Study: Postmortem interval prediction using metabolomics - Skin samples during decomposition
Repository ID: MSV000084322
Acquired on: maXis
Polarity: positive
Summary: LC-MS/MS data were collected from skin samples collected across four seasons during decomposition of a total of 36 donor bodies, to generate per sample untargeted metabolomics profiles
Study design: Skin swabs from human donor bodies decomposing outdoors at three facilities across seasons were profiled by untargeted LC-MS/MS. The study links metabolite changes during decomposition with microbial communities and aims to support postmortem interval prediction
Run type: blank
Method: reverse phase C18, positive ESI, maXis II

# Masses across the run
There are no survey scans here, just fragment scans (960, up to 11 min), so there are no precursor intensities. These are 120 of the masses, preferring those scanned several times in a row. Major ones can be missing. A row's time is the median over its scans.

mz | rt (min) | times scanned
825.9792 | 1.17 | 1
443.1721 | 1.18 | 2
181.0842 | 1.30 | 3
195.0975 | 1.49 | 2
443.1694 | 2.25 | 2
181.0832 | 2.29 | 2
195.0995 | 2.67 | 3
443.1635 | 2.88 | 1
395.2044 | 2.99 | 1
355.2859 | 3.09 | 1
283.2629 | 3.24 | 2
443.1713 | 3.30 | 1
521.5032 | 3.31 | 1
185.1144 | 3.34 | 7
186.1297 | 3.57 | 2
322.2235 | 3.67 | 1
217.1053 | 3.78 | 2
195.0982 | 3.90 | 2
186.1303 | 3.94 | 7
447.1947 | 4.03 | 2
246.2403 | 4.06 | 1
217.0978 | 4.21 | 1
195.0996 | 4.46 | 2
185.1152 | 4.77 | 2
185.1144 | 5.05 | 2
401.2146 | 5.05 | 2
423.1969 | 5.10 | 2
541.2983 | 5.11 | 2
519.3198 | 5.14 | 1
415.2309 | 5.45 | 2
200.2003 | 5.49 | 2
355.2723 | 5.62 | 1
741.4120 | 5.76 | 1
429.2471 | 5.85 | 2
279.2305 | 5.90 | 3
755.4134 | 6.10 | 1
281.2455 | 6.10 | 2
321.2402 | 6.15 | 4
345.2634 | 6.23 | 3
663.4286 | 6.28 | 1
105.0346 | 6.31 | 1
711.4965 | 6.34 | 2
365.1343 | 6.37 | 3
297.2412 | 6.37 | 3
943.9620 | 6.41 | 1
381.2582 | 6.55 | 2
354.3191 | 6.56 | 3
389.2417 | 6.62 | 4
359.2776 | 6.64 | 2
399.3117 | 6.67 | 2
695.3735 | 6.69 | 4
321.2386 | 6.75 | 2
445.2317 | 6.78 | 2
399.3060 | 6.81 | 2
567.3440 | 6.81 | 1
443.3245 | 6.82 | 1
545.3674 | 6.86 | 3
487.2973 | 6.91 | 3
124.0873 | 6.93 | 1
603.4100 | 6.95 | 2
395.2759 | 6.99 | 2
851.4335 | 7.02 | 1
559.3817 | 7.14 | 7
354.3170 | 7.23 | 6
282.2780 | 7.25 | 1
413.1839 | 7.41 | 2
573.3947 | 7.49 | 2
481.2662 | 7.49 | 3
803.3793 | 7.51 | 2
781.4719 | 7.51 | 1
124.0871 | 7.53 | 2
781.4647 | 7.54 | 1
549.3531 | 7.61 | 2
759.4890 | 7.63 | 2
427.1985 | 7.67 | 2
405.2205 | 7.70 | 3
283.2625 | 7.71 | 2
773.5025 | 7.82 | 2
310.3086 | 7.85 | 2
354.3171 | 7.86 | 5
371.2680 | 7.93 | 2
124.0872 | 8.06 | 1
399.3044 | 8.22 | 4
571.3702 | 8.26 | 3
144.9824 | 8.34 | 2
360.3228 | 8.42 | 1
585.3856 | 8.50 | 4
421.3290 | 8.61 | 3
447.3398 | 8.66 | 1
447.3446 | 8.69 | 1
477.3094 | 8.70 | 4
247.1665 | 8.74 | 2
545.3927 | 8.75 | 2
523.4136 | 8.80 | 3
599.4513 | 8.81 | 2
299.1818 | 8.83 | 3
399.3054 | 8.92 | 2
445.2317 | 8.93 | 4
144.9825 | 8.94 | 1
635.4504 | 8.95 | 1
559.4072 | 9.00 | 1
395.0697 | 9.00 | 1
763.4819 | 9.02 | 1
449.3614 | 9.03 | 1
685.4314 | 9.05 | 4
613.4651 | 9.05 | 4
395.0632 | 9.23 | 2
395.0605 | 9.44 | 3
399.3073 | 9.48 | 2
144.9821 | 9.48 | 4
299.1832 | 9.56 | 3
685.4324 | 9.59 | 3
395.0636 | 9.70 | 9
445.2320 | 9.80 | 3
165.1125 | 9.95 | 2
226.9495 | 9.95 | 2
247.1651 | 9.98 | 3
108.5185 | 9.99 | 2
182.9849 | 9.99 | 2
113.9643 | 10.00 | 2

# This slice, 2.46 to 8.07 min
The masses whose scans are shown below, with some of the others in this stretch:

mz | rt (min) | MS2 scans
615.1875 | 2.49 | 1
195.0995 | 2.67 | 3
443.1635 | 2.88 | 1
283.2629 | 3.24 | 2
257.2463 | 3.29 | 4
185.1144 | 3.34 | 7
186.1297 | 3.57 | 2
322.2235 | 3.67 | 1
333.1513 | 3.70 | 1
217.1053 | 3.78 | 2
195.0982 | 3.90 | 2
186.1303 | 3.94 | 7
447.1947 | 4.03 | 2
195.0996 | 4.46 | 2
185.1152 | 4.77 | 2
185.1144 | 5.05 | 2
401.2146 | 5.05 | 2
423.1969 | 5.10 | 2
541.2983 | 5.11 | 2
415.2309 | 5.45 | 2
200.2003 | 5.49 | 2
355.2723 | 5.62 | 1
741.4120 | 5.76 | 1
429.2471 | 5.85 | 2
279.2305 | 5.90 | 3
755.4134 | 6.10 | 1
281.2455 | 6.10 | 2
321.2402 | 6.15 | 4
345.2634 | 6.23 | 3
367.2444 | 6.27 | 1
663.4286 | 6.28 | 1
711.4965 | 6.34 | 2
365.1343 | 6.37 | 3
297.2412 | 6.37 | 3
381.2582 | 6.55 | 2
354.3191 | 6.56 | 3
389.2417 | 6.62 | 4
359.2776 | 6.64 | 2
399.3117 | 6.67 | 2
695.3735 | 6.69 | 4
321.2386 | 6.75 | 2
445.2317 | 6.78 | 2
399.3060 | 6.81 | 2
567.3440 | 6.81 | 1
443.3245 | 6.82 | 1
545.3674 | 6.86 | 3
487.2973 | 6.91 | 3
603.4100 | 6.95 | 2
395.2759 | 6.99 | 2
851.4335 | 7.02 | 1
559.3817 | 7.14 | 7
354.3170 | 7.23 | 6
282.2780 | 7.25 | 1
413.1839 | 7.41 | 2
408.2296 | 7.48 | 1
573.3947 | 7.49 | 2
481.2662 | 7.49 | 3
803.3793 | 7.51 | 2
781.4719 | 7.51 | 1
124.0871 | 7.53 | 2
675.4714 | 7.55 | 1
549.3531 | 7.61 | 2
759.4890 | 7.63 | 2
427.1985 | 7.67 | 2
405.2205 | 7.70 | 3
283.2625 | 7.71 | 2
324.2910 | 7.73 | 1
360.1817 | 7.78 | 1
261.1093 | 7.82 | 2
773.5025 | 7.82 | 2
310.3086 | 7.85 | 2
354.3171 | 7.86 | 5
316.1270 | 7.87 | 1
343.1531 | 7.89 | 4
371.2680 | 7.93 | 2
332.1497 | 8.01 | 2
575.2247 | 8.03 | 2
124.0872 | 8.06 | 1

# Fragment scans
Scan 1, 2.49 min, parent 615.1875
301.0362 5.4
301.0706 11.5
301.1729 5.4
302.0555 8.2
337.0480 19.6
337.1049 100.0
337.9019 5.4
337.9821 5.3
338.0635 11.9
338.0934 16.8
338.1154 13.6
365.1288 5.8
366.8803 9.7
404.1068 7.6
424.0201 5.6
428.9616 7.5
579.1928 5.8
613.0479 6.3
No confident match or formula.

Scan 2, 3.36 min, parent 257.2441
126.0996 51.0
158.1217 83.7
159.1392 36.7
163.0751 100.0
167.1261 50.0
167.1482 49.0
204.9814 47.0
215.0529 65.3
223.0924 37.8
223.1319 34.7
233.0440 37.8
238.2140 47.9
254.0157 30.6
Best ion formula, uncertain: C16H33O2+. A better scan would help confirm this. Much of the strong signal is not assigned to this ion.

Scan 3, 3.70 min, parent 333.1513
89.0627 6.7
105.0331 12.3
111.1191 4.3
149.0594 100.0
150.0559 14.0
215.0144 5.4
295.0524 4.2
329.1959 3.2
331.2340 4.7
Best ion formula, uncertain: C18H22NO5+. The selected precursor is its M+1 isotope peak. (p = 0.60)

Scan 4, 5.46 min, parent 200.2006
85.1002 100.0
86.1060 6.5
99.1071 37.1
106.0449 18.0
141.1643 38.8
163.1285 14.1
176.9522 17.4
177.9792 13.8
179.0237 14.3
The ion is C12H26NO+. (p = 0.95).
Peak formulas, by exact mass: 85.1002 C6H13+ (C6H13NO lost) | 141.1643 C10H21+ (C2H5NO lost)

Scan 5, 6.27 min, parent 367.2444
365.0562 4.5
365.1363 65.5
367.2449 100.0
The ion is C19H36NaO5+. This ion alone may not settle the call.

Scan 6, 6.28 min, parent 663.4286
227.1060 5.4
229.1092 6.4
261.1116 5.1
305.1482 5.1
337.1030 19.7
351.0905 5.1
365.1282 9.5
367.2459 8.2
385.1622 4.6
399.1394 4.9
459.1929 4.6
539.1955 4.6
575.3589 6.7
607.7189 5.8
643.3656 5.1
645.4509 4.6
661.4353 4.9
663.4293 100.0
Best ion formula, uncertain: C32H64NaO12+. This ion alone may not settle the call.

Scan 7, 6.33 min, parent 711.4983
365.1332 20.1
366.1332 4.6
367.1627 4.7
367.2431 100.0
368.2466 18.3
Likely formula C19H36O5 ([2M+Na]+, ion C38H72NaO10+). (p = 0.92). Likely class: Fatty Acyls. This ion alone may not settle the call.
Peak formulas, by exact mass: 367.1627 C15H27O10+

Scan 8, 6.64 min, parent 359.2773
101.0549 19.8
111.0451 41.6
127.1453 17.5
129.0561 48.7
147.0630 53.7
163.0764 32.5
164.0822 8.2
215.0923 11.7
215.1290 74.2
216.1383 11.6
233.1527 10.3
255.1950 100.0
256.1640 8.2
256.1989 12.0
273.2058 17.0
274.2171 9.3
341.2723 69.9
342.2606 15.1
Likely formula C20H38O5 ([M+H]+, ion C20H39O5+). (p = 0.94). Likely class: Fatty Acyls.
Peak formulas, by exact mass: 111.0451 C6H7O2+ | 129.0561 C6H9O3+ | 163.0764 C10H11O2+ | 215.1290 C11H19O4+ (C9H20O lost) | 255.1950 C15H27O3+ (C5H12O2 lost) | 273.2058 C15H29O4+ (C5H10O lost) | 341.2723 C20H37O4+ (H2O lost)

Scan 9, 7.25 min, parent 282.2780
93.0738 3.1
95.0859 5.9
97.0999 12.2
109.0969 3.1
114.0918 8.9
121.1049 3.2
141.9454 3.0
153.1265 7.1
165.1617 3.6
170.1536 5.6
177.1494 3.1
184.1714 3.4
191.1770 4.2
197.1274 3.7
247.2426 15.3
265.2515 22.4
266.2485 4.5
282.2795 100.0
The ion is C18H36NO+. (p = 0.99).
Peak formulas, by exact mass: 95.0859 C7H11+ (C11H25NO lost) | 97.0999 C7H13+ (C11H23NO lost) | 114.0918 C6H12NO+ (C12H24 lost) | 153.1265 C10H17O+ (C8H19N lost) | 170.1536 C10H20NO+ (C8H16 lost) | 184.1714 C11H22NO+ (C7H14 lost) | 247.2426 C18H31+ (H2O + NH3 lost) | 265.2515 C18H33O+ (NH3 lost) | 266.2485 C17H32NO+ (CH4 lost) | 282.2795 C18H36NO+ (precursor)

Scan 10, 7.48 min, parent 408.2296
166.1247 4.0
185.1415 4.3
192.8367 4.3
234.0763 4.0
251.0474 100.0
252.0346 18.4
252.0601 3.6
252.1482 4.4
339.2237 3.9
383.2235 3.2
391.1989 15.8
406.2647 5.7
[M+NH4]+ of C22H31O4P; best candidate, uncertain: Isodecyl diphenyl phosphate, CC(C)CCCCCCCOP(=O)(Oc1ccccc1)Oc1ccccc1. (p = 0.57).
Possible structures for C22H31O4P [M+NH4]+ (probability): Isodecyl diphenyl phosphate, CC(C)CCCCCCCOP(=O)(Oc1ccccc1)Oc1ccccc1 (0.57) | other (0.43)
Peak formulas, by exact mass: 251.0474 C12H12O4P+ (C10H23N lost)

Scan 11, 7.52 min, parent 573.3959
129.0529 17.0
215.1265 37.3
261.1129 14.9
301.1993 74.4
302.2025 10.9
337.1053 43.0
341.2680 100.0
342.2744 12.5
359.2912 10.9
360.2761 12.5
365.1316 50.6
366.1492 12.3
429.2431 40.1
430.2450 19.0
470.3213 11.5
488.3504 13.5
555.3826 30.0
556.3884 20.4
Likely formula C31H56O9 ([M+H]+, ion C31H57O9+). A better scan would help confirm this. (p = 0.73).
Peak formulas, by exact mass: 129.0529 C6H9O3+ | 215.1265 C11H19O4+ | 261.1129 C15H17O4+ | 301.1993 C16H29O5+ | 341.2680 C20H37O4+

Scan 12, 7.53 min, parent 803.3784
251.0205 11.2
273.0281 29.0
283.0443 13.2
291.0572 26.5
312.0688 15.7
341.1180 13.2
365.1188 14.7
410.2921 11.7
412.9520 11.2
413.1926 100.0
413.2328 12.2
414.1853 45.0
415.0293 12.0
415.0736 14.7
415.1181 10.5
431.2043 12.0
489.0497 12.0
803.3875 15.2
Elutes with scan 10, and together they fit one molecule, C22H31O4P, as [M+NH4]+ there and [2M+Na]+ here. The ion is then C44H62NaO8P2+.

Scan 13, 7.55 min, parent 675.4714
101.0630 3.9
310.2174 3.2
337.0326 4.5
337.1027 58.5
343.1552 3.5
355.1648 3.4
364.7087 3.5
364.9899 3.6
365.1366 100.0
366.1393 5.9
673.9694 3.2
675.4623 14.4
Best ion formula, uncertain: C34H68NaO11+. This ion alone may not settle the call.

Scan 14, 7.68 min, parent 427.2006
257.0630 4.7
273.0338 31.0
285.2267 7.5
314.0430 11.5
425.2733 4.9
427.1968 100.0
Best ion formula, uncertain: C23H33NaO4P+. This ion alone may not settle the call.

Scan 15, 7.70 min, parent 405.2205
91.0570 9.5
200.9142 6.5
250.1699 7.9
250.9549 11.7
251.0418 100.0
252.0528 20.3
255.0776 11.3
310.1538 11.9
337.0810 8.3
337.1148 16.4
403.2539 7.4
Best ion formula, uncertain: C23H34O4P+. A better scan would help confirm this. Much of the strong signal is not assigned to this ion.

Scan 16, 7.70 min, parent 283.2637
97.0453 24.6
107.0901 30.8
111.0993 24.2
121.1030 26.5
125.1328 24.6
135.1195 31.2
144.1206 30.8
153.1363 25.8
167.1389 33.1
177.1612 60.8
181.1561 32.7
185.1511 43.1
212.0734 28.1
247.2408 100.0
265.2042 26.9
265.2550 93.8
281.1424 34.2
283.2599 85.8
The ion is C18H35O2+. Much of the strong signal is not assigned to this ion.

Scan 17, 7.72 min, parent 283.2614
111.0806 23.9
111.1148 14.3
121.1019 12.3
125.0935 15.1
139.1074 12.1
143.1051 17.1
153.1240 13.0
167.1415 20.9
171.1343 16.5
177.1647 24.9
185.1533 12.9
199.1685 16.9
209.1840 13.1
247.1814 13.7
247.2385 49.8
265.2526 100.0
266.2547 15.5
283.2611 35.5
The ion is C18H35O2+.

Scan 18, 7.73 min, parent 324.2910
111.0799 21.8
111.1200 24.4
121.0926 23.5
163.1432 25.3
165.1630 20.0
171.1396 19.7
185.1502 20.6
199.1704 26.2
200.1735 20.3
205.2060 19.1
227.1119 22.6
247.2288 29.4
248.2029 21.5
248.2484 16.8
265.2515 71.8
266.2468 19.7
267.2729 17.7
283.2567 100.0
Best ion formula, uncertain: C20H38NO2+. A better scan would help confirm this. Much of the strong signal is not assigned to this ion.

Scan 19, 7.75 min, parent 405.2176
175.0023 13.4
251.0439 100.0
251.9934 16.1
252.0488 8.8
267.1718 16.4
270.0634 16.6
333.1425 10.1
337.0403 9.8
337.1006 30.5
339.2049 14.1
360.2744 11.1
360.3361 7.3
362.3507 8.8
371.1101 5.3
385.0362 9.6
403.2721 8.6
Best ion formula, uncertain: C23H34O4P+. A better scan would help confirm this. Much of the strong signal is not assigned to this ion.

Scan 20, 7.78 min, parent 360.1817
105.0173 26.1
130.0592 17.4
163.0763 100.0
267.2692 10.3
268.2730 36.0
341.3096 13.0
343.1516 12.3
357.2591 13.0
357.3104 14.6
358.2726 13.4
Likely Di(propylene glycol) dibenzoate, CC(COCC(C)OC(=O)c1ccccc1)OC(=O)c1ccccc1 or a close isomer (C20H22O5, [M+NH4]+). (p = 0.79). Likely class: Benzene and substituted derivatives. A better scan would help confirm this.
Possible structures for C20H22O5 [M+NH4]+ (probability): Di(propylene glycol) dibenzoate, CC(COCC(C)OC(=O)c1ccccc1)OC(=O)c1ccccc1 (0.46) | 2-(2-benzoyloxypropoxy)propyl benzoate, CC(COC(=O)c1ccccc1)OCC(C)OC(=O)c1ccccc1 (0.19) | 2-(1-benzoyloxypropan-2-yloxy)propyl benzoate, CC(COC(=O)c1ccccc1)OC(C)COC(=O)c1ccccc1 (0.09) | 3-(3-benzoyloxypropoxy)propyl benzoate, O=C(OCCCOCCCOC(=O)c1ccccc1)c1ccccc1 (0.08) | other (0.18)
Peak formulas, by exact mass: 105.0173 C3H5O4+ | 163.0763 C10H11O2+ (C10H15NO3 lost) | 343.1516 C20H23O5+ (NH3 lost)

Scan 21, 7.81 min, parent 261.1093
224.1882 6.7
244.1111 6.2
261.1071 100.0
Best ion formula, uncertain: C13H18NaO4+. This ion alone may not settle the call.

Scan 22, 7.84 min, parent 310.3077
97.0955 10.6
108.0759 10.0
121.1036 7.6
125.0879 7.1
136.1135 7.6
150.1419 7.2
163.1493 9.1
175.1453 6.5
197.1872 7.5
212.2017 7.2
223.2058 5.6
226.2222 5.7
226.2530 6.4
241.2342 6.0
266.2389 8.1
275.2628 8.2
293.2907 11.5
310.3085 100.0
Best ion formula, uncertain: C20H40NO+. A better scan would help confirm this.

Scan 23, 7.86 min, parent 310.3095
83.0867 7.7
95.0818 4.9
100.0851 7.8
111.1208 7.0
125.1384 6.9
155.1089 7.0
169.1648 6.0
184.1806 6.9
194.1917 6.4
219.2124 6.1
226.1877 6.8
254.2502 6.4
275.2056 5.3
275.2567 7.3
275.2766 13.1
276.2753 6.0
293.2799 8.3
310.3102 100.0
Best ion formula, uncertain: C20H40NO+. A better scan would help confirm this.

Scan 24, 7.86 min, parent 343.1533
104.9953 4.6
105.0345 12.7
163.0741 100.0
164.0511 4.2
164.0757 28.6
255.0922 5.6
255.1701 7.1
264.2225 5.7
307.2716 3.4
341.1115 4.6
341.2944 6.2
[M+H]+ of C20H22O5; best candidate, uncertain: Di(propylene glycol) dibenzoate, CC(COCC(C)OC(=O)c1ccccc1)OC(=O)c1ccccc1. A better scan would help confirm this. (p = 0.59).
Possible structures for C20H22O5 [M+H]+ (probability): Di(propylene glycol) dibenzoate, CC(COCC(C)OC(=O)c1ccccc1)OC(=O)c1ccccc1 (0.59) | 2-(2-benzoyloxypropoxy)propyl benzoate, CC(COC(=O)c1ccccc1)OCC(C)OC(=O)c1ccccc1 (0.04) | other (0.37)
Peak formulas, by exact mass: 105.0345 C7H5O+ | 163.0741 C10H11O2+ (C10H12O3 lost)

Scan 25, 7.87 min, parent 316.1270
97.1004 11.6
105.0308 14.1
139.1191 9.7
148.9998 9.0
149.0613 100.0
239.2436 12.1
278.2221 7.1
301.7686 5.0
Best ion formula, uncertain: C18H19O5+. The selected precursor is its M+1 isotope peak. (p = 0.56)

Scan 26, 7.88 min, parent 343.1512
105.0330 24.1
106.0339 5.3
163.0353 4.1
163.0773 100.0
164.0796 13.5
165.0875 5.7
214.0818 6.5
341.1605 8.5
The ion is C20H23O5+. A better scan would help confirm this. Much of the strong signal is not assigned to this ion.

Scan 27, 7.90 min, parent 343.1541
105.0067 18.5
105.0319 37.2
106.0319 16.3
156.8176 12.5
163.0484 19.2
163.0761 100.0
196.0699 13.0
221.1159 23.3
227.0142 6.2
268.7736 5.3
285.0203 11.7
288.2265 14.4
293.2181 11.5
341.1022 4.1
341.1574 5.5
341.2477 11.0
[M+H]+ of C20H22O5; best candidate, uncertain: Di(propylene glycol) dibenzoate, CC(COCC(C)OC(=O)c1ccccc1)OC(=O)c1ccccc1. (p = 0.57).
Possible structures for C20H22O5 [M+H]+ (probability): Di(propylene glycol) dibenzoate, CC(COCC(C)OC(=O)c1ccccc1)OC(=O)c1ccccc1 (0.57) | 2-(2-benzoyloxypropoxy)propyl benzoate, CC(COC(=O)c1ccccc1)OCC(C)OC(=O)c1ccccc1 (0.17) | 2-(1-benzoyloxypropan-2-yloxy)propyl benzoate, CC(COC(=O)c1ccccc1)OC(C)COC(=O)c1ccccc1 (0.05) | other (0.21)
Peak formulas, by exact mass: 105.0319 C7H5O+ | 163.0761 C10H11O2+ (C10H12O3 lost) | 221.1159 C13H17O3+ (C7H6O2 lost)

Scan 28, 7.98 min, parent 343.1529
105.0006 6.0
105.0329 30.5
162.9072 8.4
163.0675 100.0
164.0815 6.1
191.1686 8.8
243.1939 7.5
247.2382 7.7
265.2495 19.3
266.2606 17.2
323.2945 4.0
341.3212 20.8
The ion is C20H23O5+. A better scan would help confirm this. Much of the strong signal is not assigned to this ion.

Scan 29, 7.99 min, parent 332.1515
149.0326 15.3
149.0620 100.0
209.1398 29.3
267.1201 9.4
The ion is C18H22NO5+. A better scan would help confirm this. Much of the strong signal is not assigned to this ion.

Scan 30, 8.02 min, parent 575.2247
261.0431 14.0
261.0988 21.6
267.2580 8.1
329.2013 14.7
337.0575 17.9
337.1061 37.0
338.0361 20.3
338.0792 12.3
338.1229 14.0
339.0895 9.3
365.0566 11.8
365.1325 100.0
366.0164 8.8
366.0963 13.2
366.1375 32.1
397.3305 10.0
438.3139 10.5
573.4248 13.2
Likely formula C31H36O9 ([M+Na]+, ion C31H36NaO9+). A better scan would help confirm this. (p = 0.71).
Peak formulas, by exact mass: 261.0988 C11H17O7+ | 337.0575 C15H13O9+ | 339.0895 C19H15O6+ | 365.1325 C20H22NaO5+

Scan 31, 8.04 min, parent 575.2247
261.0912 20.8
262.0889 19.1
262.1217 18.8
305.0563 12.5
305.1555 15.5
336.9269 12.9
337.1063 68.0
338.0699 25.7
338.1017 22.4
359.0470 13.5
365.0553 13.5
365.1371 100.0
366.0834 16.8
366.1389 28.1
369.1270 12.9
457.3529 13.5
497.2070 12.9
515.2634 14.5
Likely formula C31H36O9 ([M+Na]+, ion C31H36NaO9+). A better scan would help confirm this. (p = 0.73).
Peak formulas, by exact mass: 369.1270 C19H22NaO6+

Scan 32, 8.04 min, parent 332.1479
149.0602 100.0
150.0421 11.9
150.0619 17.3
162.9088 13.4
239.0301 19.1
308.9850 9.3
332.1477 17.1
Likely formula C18H18O5 ([M+NH4]+, ion C18H22NO5+). A better scan would help confirm this. (p = 0.71).
Possible structures for C18H18O5 [M+NH4]+ (probability): Diethylene glycol dibenzoate, O=C(OCCOCCOC(=O)c1ccccc1)c1ccccc1 (0.32) | other (0.68)
Peak formulas, by exact mass: 149.0602 C9H9O2+ (C9H13NO3 lost) | 332.1477 C18H22NO5+ (precursor)

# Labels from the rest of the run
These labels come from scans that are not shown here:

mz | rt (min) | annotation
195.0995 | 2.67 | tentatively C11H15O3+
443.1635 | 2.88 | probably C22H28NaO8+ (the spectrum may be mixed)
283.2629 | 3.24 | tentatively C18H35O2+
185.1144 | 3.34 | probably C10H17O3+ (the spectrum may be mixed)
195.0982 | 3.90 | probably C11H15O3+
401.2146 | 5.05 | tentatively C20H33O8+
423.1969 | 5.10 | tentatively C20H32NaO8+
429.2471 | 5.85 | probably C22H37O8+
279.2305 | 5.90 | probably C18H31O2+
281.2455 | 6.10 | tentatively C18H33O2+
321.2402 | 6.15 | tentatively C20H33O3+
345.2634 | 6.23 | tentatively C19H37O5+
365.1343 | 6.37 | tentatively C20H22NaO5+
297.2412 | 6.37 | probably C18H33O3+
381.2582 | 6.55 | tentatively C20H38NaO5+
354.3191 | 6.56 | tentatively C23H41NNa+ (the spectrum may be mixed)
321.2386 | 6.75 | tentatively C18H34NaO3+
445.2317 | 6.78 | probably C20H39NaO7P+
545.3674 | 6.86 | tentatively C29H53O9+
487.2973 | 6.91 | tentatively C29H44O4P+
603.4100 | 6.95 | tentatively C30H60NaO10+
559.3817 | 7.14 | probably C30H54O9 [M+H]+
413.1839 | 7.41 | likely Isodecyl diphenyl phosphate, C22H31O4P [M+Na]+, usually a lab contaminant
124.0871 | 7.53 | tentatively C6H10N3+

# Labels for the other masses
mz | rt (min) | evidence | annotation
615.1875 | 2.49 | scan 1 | not assigned
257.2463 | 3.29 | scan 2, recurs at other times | tentatively C16H33O2+ (the spectrum may be mixed) (perhaps background, or a peak's tail)
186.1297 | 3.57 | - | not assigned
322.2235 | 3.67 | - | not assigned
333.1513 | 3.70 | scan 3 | perhaps an isotope peak of C18H22NO5+
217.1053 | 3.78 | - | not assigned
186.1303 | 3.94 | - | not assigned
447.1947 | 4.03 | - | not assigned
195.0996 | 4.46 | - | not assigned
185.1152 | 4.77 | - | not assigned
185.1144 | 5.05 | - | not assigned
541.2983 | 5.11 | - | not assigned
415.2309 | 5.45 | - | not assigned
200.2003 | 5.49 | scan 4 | C12H26NO+
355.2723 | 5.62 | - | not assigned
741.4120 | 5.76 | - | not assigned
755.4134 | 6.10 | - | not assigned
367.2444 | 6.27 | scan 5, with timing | probably [M+Na]+ of the molecule that gives 711.4965 (C19H36O5)
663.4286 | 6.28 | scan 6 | tentatively C32H64NaO12+
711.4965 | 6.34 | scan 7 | probably C19H36O5 [2M+Na]+
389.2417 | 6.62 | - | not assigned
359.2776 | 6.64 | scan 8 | probably C20H38O5 [M+H]+
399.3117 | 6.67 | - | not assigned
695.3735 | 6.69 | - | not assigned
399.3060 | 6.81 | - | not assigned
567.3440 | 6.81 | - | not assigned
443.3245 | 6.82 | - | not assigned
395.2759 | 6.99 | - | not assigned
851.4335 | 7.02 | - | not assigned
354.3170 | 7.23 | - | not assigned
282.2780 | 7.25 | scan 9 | C18H36NO+
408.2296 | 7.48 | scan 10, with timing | probably [M+NH4]+ of the molecule that gives 413.1839 (likely Isodecyl diphenyl phosphate), usually a lab contaminant
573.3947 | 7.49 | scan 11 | probably C31H56O9 [M+H]+
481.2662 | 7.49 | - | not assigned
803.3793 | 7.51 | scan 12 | tentatively C44H62NaO8P2+
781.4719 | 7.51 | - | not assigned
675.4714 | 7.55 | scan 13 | tentatively C34H68NaO11+
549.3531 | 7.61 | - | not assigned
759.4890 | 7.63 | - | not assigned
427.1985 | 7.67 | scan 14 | tentatively C23H33NaO4P+
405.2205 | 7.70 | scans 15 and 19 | tentatively C23H34O4P+ (the spectrum may be mixed)
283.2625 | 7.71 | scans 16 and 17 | probably C18H35O2+ (the spectrum may be mixed)
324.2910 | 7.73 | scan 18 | tentatively C20H38NO2+ (the spectrum may be mixed)
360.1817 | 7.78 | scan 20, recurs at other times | likely Di(propylene glycol) dibenzoate or an isomer, C20H22O5 [M+NH4]+, usually a lab contaminant (perhaps background, or a peak's tail)
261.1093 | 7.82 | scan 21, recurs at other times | tentatively C13H18NaO4+ (perhaps background, or a peak's tail)
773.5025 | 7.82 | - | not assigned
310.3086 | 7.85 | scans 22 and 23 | tentatively C20H40NO+
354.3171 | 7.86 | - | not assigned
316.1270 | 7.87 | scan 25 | perhaps an isotope peak of C18H19O5+
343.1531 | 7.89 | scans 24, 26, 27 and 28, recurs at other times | tentatively Di(propylene glycol) dibenzoate, C20H22O5 [M+H]+, usually a lab contaminant (perhaps background, or a peak's tail)
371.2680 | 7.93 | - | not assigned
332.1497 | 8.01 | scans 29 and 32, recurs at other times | probably C18H18O5 [M+NH4]+ (perhaps background, or a peak's tail)
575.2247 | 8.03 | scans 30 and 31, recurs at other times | probably C31H36O9 [M+Na]+ (perhaps background, or a peak's tail)
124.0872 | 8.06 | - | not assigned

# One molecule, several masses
- At 6.34 min, 2 masses probably come from one molecule, C19H36O5: 711.4965 [2M+Na]+ and 367.2444 [M+Na]+.
- At 7.41 min, 2 masses probably come from one molecule, likely Isodecyl diphenyl phosphate (C22H31O4P), usually a lab contaminant: 413.1839 [M+Na]+ and 408.2296 [M+NH4]+.